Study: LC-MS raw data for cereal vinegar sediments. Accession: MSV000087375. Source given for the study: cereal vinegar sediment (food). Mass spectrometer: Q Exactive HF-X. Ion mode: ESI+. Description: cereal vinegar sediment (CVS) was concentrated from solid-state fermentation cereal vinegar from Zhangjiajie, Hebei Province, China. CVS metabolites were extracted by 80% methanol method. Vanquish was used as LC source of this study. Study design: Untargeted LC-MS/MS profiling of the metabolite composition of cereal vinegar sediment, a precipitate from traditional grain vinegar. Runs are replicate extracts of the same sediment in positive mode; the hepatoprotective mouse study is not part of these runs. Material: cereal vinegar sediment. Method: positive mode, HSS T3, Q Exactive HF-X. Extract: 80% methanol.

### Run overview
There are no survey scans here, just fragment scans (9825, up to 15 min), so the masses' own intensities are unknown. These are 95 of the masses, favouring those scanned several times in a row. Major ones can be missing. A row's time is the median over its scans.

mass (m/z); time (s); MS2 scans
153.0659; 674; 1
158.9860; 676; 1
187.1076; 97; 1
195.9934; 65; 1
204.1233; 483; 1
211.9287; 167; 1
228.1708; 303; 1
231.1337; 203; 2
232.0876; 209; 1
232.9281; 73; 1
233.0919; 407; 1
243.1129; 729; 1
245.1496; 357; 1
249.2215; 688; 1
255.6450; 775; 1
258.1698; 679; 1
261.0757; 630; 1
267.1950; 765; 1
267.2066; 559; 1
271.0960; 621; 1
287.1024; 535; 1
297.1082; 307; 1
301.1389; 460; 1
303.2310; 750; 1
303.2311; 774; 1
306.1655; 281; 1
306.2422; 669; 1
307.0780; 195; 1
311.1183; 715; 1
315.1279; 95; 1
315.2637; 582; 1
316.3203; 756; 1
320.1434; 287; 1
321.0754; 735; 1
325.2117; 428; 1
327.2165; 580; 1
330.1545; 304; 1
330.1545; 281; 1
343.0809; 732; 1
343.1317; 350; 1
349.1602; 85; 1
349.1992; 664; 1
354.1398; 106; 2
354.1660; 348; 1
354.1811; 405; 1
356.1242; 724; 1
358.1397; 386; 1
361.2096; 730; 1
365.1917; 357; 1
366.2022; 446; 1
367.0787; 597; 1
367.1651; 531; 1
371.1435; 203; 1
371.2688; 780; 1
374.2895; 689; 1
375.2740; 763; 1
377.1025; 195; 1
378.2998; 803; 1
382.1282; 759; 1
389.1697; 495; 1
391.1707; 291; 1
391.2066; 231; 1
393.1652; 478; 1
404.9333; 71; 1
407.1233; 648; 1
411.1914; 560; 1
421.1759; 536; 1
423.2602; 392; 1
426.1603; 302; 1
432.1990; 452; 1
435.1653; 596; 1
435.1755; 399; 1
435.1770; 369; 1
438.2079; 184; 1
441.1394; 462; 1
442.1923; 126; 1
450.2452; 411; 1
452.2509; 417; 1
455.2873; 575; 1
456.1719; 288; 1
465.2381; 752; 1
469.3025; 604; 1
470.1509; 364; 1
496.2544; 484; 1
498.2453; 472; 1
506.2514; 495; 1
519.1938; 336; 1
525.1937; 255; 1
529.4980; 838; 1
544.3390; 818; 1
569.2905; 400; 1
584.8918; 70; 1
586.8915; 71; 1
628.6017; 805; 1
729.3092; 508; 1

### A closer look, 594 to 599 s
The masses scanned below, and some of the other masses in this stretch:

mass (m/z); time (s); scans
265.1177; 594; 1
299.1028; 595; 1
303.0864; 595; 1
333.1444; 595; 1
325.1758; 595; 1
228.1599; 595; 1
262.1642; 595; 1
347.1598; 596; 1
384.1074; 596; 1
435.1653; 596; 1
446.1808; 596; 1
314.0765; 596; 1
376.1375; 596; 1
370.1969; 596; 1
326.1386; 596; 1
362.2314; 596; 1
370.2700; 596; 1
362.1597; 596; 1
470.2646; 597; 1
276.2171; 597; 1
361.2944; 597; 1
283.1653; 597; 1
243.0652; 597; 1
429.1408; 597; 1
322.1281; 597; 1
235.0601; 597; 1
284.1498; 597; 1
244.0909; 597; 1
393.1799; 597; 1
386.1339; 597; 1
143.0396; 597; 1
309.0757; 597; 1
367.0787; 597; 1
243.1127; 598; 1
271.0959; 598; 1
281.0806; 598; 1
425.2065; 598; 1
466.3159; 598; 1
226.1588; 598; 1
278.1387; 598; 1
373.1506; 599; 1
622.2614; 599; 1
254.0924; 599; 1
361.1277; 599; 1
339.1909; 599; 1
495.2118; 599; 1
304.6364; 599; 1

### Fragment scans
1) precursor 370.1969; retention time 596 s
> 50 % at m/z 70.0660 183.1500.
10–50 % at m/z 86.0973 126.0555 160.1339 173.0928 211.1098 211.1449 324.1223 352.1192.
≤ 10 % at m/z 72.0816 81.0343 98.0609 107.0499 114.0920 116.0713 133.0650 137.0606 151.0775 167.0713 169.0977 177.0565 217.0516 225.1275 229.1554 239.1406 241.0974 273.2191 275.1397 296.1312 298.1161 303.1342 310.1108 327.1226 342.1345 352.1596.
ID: Ion C17H28N3O6+, likely [M+H]+ of C17H27N3O6; structure open. Confidence 0.98.
Peak assignments:
- 70.0660 = C4H8N+
- 72.0816 = C4H10N+
- 81.0343 = C5H5O+
- 86.0973 = C5H12N+
- 98.0609 = C5H8NO+
- 107.0499 = C7H7O+
- 114.0920 = C6H12NO+
- 116.0713 = C5H10NO2+
- 126.0555 = C6H8NO2+
- 133.0650 = C9H9O+
- 160.1339 = C8H18NO2+
- 167.0713 = C9H11O3+
- 173.0928 = C7H13N2O3+
- 183.1500 = C10H19N2O+
- 211.1449 = C11H19N2O2+
- 229.1554 = C11H21N2O3+
- 239.1406 = C12H19N2O3+
- 275.1397 = C15H19N2O3+
- 303.1342 = C16H19N2O4+

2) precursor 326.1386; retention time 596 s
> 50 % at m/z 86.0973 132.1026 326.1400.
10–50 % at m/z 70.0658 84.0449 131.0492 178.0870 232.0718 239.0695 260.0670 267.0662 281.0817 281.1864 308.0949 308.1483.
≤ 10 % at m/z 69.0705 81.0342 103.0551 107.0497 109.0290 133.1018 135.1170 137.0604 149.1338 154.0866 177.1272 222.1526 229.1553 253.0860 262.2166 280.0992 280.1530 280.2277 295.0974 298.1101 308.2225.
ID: Tentative composition C19H20NO4+. Confidence 0.79.
Peak assignments:
- 69.0705 = C5H9+
- 70.0658 = C4H8N+
- 81.0342 = C5H5O+
- 84.0449 = C4H6NO+
- 86.0973 = C5H12N+
- 103.0551 = C8H7+
- 107.0497 = C7H7O+
- 109.0290 = C6H5O2+
- 131.0492 = C9H7O+
- 133.1018 = C10H13+
- 135.1170 = C10H15+
- 137.0604 = C8H9O2+
- 154.0866 = C8H12NO2+
- 178.0870 = C10H12NO2+
- 267.0662 = C16H11O4+
- 280.0992 = C17H14NO3+
- 281.0817 = C17H13O4+
- 295.0974 = C18H15O4+
- 326.1400 = C19H20NO4+ (precursor)

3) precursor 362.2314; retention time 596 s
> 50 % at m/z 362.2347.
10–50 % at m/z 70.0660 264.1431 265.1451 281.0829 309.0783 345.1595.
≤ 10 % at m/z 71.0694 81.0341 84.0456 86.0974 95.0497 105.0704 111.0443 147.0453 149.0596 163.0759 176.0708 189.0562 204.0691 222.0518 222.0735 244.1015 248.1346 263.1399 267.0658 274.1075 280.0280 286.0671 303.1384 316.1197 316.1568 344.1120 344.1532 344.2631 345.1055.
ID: Fragments with one fitting formula: 111.0443 C6H7O2+, 105.0704 C8H9+, 95.0497 C6H7O+, 86.0974 C5H12N+, 81.0341 C5H5O+, 70.0660 C4H8N+. Formula: undetermined. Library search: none.

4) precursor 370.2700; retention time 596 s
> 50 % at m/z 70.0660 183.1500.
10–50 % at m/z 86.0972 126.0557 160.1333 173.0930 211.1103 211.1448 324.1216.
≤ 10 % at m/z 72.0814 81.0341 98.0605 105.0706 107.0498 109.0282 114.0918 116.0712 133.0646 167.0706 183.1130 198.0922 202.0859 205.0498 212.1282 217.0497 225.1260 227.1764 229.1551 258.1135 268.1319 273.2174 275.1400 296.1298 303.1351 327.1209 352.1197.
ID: Ion C19H36N3O4+, likely [M+H]+ of C19H35N3O4; structure open. Confidence 0.98.
Peak assignments:
- 70.0660 = C4H8N+
- 72.0814 = C4H10N+
- 81.0341 = C5H5O+
- 86.0972 = C5H12N+
- 98.0605 = C5H8NO+
- 105.0706 = C8H9+
- 107.0498 = C7H7O+
- 114.0918 = C6H12NO+
- 116.0712 = C5H10NO2+
- 126.0557 = C6H8NO2+
- 133.0646 = C9H9O+
- 160.1333 = C8H18NO2+
- 167.0706 = C9H11O3+
- 173.0930 = C7H13N2O3+
- 183.1500 = C10H19N2O+
- 198.0922 = C13H12NO+
- 211.1448 = C11H19N2O2+
- 212.1282 = C11H18NO3+
- 229.1551 = C11H21N2O3+
- 273.2174 = C14H29N2O3+

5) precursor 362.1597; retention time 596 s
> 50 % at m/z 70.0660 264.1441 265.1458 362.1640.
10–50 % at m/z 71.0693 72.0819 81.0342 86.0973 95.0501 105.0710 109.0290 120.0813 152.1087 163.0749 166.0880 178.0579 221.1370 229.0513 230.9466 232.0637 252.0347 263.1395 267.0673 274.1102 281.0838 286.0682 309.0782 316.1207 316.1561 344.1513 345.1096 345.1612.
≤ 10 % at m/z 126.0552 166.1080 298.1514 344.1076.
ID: Tentative composition C19H24NO6+.

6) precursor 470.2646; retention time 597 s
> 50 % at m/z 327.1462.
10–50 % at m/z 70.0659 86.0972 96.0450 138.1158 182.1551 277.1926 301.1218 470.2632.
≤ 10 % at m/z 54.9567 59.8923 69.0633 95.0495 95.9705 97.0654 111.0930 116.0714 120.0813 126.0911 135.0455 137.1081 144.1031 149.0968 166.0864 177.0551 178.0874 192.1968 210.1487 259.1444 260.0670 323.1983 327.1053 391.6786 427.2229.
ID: Fragments with one fitting formula: 137.1081 C8H13N2+, 120.0813 C8H10N+, 96.0450 C5H6NO+, 86.0972 C5H12N+, 70.0659 C4H8N+. Formula: undetermined. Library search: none.

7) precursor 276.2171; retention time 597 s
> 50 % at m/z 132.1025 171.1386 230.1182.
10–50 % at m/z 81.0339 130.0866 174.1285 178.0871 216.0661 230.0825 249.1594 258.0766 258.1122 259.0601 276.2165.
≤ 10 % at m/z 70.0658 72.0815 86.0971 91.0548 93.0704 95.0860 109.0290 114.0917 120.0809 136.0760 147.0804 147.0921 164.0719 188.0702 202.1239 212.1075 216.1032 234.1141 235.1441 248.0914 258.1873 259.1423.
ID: Ion C14H30NO4+, likely [M+H]+ of C14H29NO4; structure open. Confidence 0.76.
Peak assignments:
- 70.0658 = C4H8N+
- 72.0815 = C4H10N+
- 81.0339 = C5H5O+
- 86.0971 = C5H12N+
- 91.0548 = C7H7+
- 93.0704 = C7H9+
- 95.0860 = C7H11+
- 109.0290 = C6H5O2+
- 114.0917 = C6H12NO+
- 120.0809 = C8H10N+
- 130.0866 = C6H12NO2+
- 132.1025 = C6H14NO2+
- 136.0760 = C8H10NO+
- 147.0804 = C10H11O+
- 171.1386 = C10H19O2+
- 174.1285 = C12H16N+
- 276.2165 = C14H30NO4+ (precursor)

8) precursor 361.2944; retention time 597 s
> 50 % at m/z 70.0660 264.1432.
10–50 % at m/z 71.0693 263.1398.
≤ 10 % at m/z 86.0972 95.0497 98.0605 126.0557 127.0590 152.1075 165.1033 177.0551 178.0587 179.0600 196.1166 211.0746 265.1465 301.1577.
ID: Fragments with one fitting formula: 126.0557 C6H8NO2+, 98.0605 C5H8NO+, 70.0660 C4H8N+. Formula: undetermined. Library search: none.

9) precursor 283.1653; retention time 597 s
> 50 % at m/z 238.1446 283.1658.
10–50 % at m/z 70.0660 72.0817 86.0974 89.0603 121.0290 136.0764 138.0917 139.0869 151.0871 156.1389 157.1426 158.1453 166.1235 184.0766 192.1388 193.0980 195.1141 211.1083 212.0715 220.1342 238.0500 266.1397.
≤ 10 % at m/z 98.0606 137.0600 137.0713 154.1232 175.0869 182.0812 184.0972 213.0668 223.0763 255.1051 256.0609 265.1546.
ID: Composition C14H23N2O4+; not identified further. Confidence 0.93.
Peak assignments:
- 70.0660 = C4H8N+
- 72.0817 = C4H10N+
- 86.0974 = C5H12N+
- 98.0606 = C5H8NO+
- 121.0290 = C7H5O2+
- 136.0764 = C8H10NO+
- 137.0600 = C8H9O2+
- 137.0713 = C7H9N2O+
- 138.0917 = C8H12NO+
- 139.0869 = C7H11N2O+
- 151.0871 = C8H11N2O+
- 154.1232 = C9H16NO+
- 156.1389 = C9H18NO+
- 166.1235 = C10H16NO+
- 182.0812 = C9H12NO3+
- 184.0766 = C12H10NO+
- 184.0972 = C9H14NO3+
- 192.1388 = C12H18NO+
- 193.0980 = C10H13N2O2+
- 195.1141 = C10H15N2O2+
- 211.1083 = C10H15N2O3+
- 220.1342 = C13H18NO2+
- 238.1446 = C13H20NO3+
- 266.1397 = C14H20NO4+
- 283.1658 = C14H23N2O4+ (precursor)

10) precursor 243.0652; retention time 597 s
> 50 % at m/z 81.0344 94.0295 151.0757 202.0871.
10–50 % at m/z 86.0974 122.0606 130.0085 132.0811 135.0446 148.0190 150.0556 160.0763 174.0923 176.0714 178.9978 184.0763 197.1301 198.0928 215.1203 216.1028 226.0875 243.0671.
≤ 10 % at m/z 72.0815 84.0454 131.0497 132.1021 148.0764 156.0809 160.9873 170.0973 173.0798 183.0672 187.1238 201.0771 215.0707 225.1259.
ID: Fragments with one fitting formula: 122.0606 C7H8NO+, 94.0295 C5H4NO+, 86.0974 C5H12N+, 84.0454 C4H6NO+, 81.0344 C5H5O+, 72.0815 C4H10N+. Formula: undetermined. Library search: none.

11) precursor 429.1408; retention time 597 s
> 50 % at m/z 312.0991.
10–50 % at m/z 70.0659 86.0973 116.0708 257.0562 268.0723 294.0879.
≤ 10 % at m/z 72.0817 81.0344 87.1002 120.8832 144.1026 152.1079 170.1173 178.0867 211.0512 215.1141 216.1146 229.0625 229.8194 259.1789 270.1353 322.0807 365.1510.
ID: Fragments with one fitting formula: 144.1026 C7H14NO2+, 116.0708 C5H10NO2+, 86.0973 C5H12N+, 81.0344 C5H5O+, 72.0817 C4H10N+, 70.0659 C4H8N+. Tentative formulas, best first: C20H21N4O7+ 0.15. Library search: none.

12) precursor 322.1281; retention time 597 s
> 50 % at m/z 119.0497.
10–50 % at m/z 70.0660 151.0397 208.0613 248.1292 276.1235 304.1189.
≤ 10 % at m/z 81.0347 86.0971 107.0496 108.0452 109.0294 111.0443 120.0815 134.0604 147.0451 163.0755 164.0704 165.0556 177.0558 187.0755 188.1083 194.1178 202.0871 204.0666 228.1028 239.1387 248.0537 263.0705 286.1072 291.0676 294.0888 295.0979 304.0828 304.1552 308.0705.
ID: Ion C16H20NO6+, likely [M+H]+ of C16H19NO6; structure open. Confidence 0.85.
Peak assignments:
- 70.0660 = C4H8N+
- 81.0347 = C5H5O+
- 86.0971 = C5H12N+
- 107.0496 = C7H7O+
- 108.0452 = C6H6NO+
- 109.0294 = C6H5O2+
- 111.0443 = C6H7O2+
- 119.0497 = C8H7O+
- 134.0604 = C8H8NO+
- 147.0451 = C9H7O2+
- 151.0397 = C8H7O3+
- 165.0556 = C9H9O3+
- 177.0558 = C10H9O3+
- 188.1083 = C12H14NO+
- 194.1178 = C11H16NO2+
- 208.0613 = C10H10NO4+
- 228.1028 = C14H14NO2+
- 248.1292 = C14H18NO3+
- 276.1235 = C15H18NO4+
- 304.1189 = C16H18NO5+

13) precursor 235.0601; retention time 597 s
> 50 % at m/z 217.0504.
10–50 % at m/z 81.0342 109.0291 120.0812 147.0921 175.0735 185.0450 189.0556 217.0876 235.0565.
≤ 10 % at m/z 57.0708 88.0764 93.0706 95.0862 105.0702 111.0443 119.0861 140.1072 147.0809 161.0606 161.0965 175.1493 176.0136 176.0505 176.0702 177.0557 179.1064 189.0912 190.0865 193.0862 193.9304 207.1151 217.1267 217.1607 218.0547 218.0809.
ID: Losses from the precursor: H2O to 217.0504, CH2O2 to 189.0556. Tentative formulas, best first: C12H11O5+ 0.96. If right, neutral C12H10O5, [M+H]+. Assuming C12H11O5+: peaks explained: 217.0504 C12H9O4+, 189.0556 C11H9O3+, 185.0450 C8H9O5+, 177.0557 C10H9O3+, 161.0606 C10H9O2+, 147.0809 C10H11O+, 119.0861 C9H11+, 109.0291 C6H5O2+, 105.0702 C8H9+, 81.0342 C5H5O+. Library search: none.

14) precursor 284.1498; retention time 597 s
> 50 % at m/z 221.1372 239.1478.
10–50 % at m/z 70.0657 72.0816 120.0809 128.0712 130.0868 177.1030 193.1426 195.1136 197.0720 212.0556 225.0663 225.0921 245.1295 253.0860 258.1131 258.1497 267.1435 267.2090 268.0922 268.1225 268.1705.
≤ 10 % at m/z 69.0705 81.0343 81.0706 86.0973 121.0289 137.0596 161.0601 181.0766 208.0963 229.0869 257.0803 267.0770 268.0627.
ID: Tentative composition C14H22NO5+. A better scan would help confirm this. Some main peaks are unassigned, so the spectrum may be mixed.

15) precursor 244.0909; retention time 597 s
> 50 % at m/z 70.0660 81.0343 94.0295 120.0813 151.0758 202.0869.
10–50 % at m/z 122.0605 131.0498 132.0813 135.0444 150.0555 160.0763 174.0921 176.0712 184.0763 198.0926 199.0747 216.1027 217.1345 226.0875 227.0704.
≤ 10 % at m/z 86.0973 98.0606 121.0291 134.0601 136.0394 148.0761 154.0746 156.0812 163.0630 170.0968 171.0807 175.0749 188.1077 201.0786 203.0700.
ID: Fragments with one fitting formula: 170.0968 C12H12N+, 156.0812 C11H10N+, 132.0813 C9H10N+. Formula: undetermined. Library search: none.

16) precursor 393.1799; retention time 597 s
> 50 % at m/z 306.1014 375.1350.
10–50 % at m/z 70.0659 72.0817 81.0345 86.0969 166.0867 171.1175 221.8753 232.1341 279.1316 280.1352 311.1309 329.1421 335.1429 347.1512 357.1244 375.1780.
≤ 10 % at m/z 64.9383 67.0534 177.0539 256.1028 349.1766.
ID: Fragments with one fitting formula: 171.1175 C13H15+, 86.0969 C5H12N+, 72.0817 C4H10N+, 70.0659 C4H8N+. Formula: undetermined. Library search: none.

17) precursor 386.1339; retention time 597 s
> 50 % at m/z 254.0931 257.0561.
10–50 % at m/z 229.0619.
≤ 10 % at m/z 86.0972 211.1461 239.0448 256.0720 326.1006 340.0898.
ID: Tentative composition C19H20N3O6+. Confidence 0.72.
Peak assignments:
- 86.0972 = C5H12N+
- 229.0619 = C12H9N2O3+
- 254.0931 = C14H12N3O2+
- 256.0720 = C13H10N3O3+
- 257.0561 = C13H9N2O4+

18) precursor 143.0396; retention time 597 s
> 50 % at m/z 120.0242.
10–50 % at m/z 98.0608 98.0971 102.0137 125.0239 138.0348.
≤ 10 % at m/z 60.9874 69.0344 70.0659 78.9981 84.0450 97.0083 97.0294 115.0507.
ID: Fragments with one fitting formula: 98.0608 C5H8NO+, 84.0450 C4H6NO+, 70.0659 C4H8N+. Formula: undetermined. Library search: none.

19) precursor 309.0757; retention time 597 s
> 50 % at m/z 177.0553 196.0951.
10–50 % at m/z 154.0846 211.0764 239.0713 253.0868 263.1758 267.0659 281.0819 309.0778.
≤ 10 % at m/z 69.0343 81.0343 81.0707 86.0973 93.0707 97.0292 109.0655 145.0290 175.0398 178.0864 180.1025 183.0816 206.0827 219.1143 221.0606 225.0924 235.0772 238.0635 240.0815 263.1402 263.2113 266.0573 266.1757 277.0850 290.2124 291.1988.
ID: Losses from the precursor: CO to 281.0819, C2H2O to 267.0659. Fragments with one fitting formula: 109.0655 C7H9O+, 81.0707 C6H9+, 81.0343 C5H5O+, 69.0343 C4H5O+. Formula: undetermined. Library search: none.

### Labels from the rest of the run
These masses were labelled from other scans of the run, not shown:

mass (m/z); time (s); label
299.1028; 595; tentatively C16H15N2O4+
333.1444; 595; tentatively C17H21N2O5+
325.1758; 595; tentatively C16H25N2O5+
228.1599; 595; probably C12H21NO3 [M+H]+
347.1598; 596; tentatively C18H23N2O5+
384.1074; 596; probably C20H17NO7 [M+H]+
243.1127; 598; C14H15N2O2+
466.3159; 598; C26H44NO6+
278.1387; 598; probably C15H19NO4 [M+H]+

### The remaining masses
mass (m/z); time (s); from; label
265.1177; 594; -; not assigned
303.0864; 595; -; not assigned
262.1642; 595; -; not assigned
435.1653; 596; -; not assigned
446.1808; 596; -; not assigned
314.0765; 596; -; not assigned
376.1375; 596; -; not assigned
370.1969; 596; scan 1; probably C17H27N3O6 [M+H]+
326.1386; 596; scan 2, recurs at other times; tentatively C19H20NO4+ (perhaps background, or a peak's tail)
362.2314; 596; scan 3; not assigned
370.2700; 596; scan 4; probably C19H35N3O4 [M+H]+
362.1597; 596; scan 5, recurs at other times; tentatively C19H24NO6+ (perhaps background, or a peak's tail)
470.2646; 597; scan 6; not assigned
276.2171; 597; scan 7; probably C14H29NO4 [M+H]+
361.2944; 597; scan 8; not assigned
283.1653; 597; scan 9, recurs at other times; C14H23N2O4+ (perhaps background, or a peak's tail)
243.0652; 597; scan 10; not assigned
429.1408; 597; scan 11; not assigned
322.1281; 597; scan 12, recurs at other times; probably C16H19NO6 [M+H]+ (perhaps background, or a peak's tail)
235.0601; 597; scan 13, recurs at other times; not assigned (perhaps background, or a peak's tail)
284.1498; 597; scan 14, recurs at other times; tentatively C14H22NO5+ (the spectrum may be mixed) (perhaps background, or a peak's tail)
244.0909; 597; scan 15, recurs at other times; not assigned (perhaps background, or a peak's tail)
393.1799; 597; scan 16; not assigned
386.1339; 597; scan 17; tentatively C19H20N3O6+
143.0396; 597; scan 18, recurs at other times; not assigned (perhaps background, or a peak's tail)
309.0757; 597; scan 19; not assigned
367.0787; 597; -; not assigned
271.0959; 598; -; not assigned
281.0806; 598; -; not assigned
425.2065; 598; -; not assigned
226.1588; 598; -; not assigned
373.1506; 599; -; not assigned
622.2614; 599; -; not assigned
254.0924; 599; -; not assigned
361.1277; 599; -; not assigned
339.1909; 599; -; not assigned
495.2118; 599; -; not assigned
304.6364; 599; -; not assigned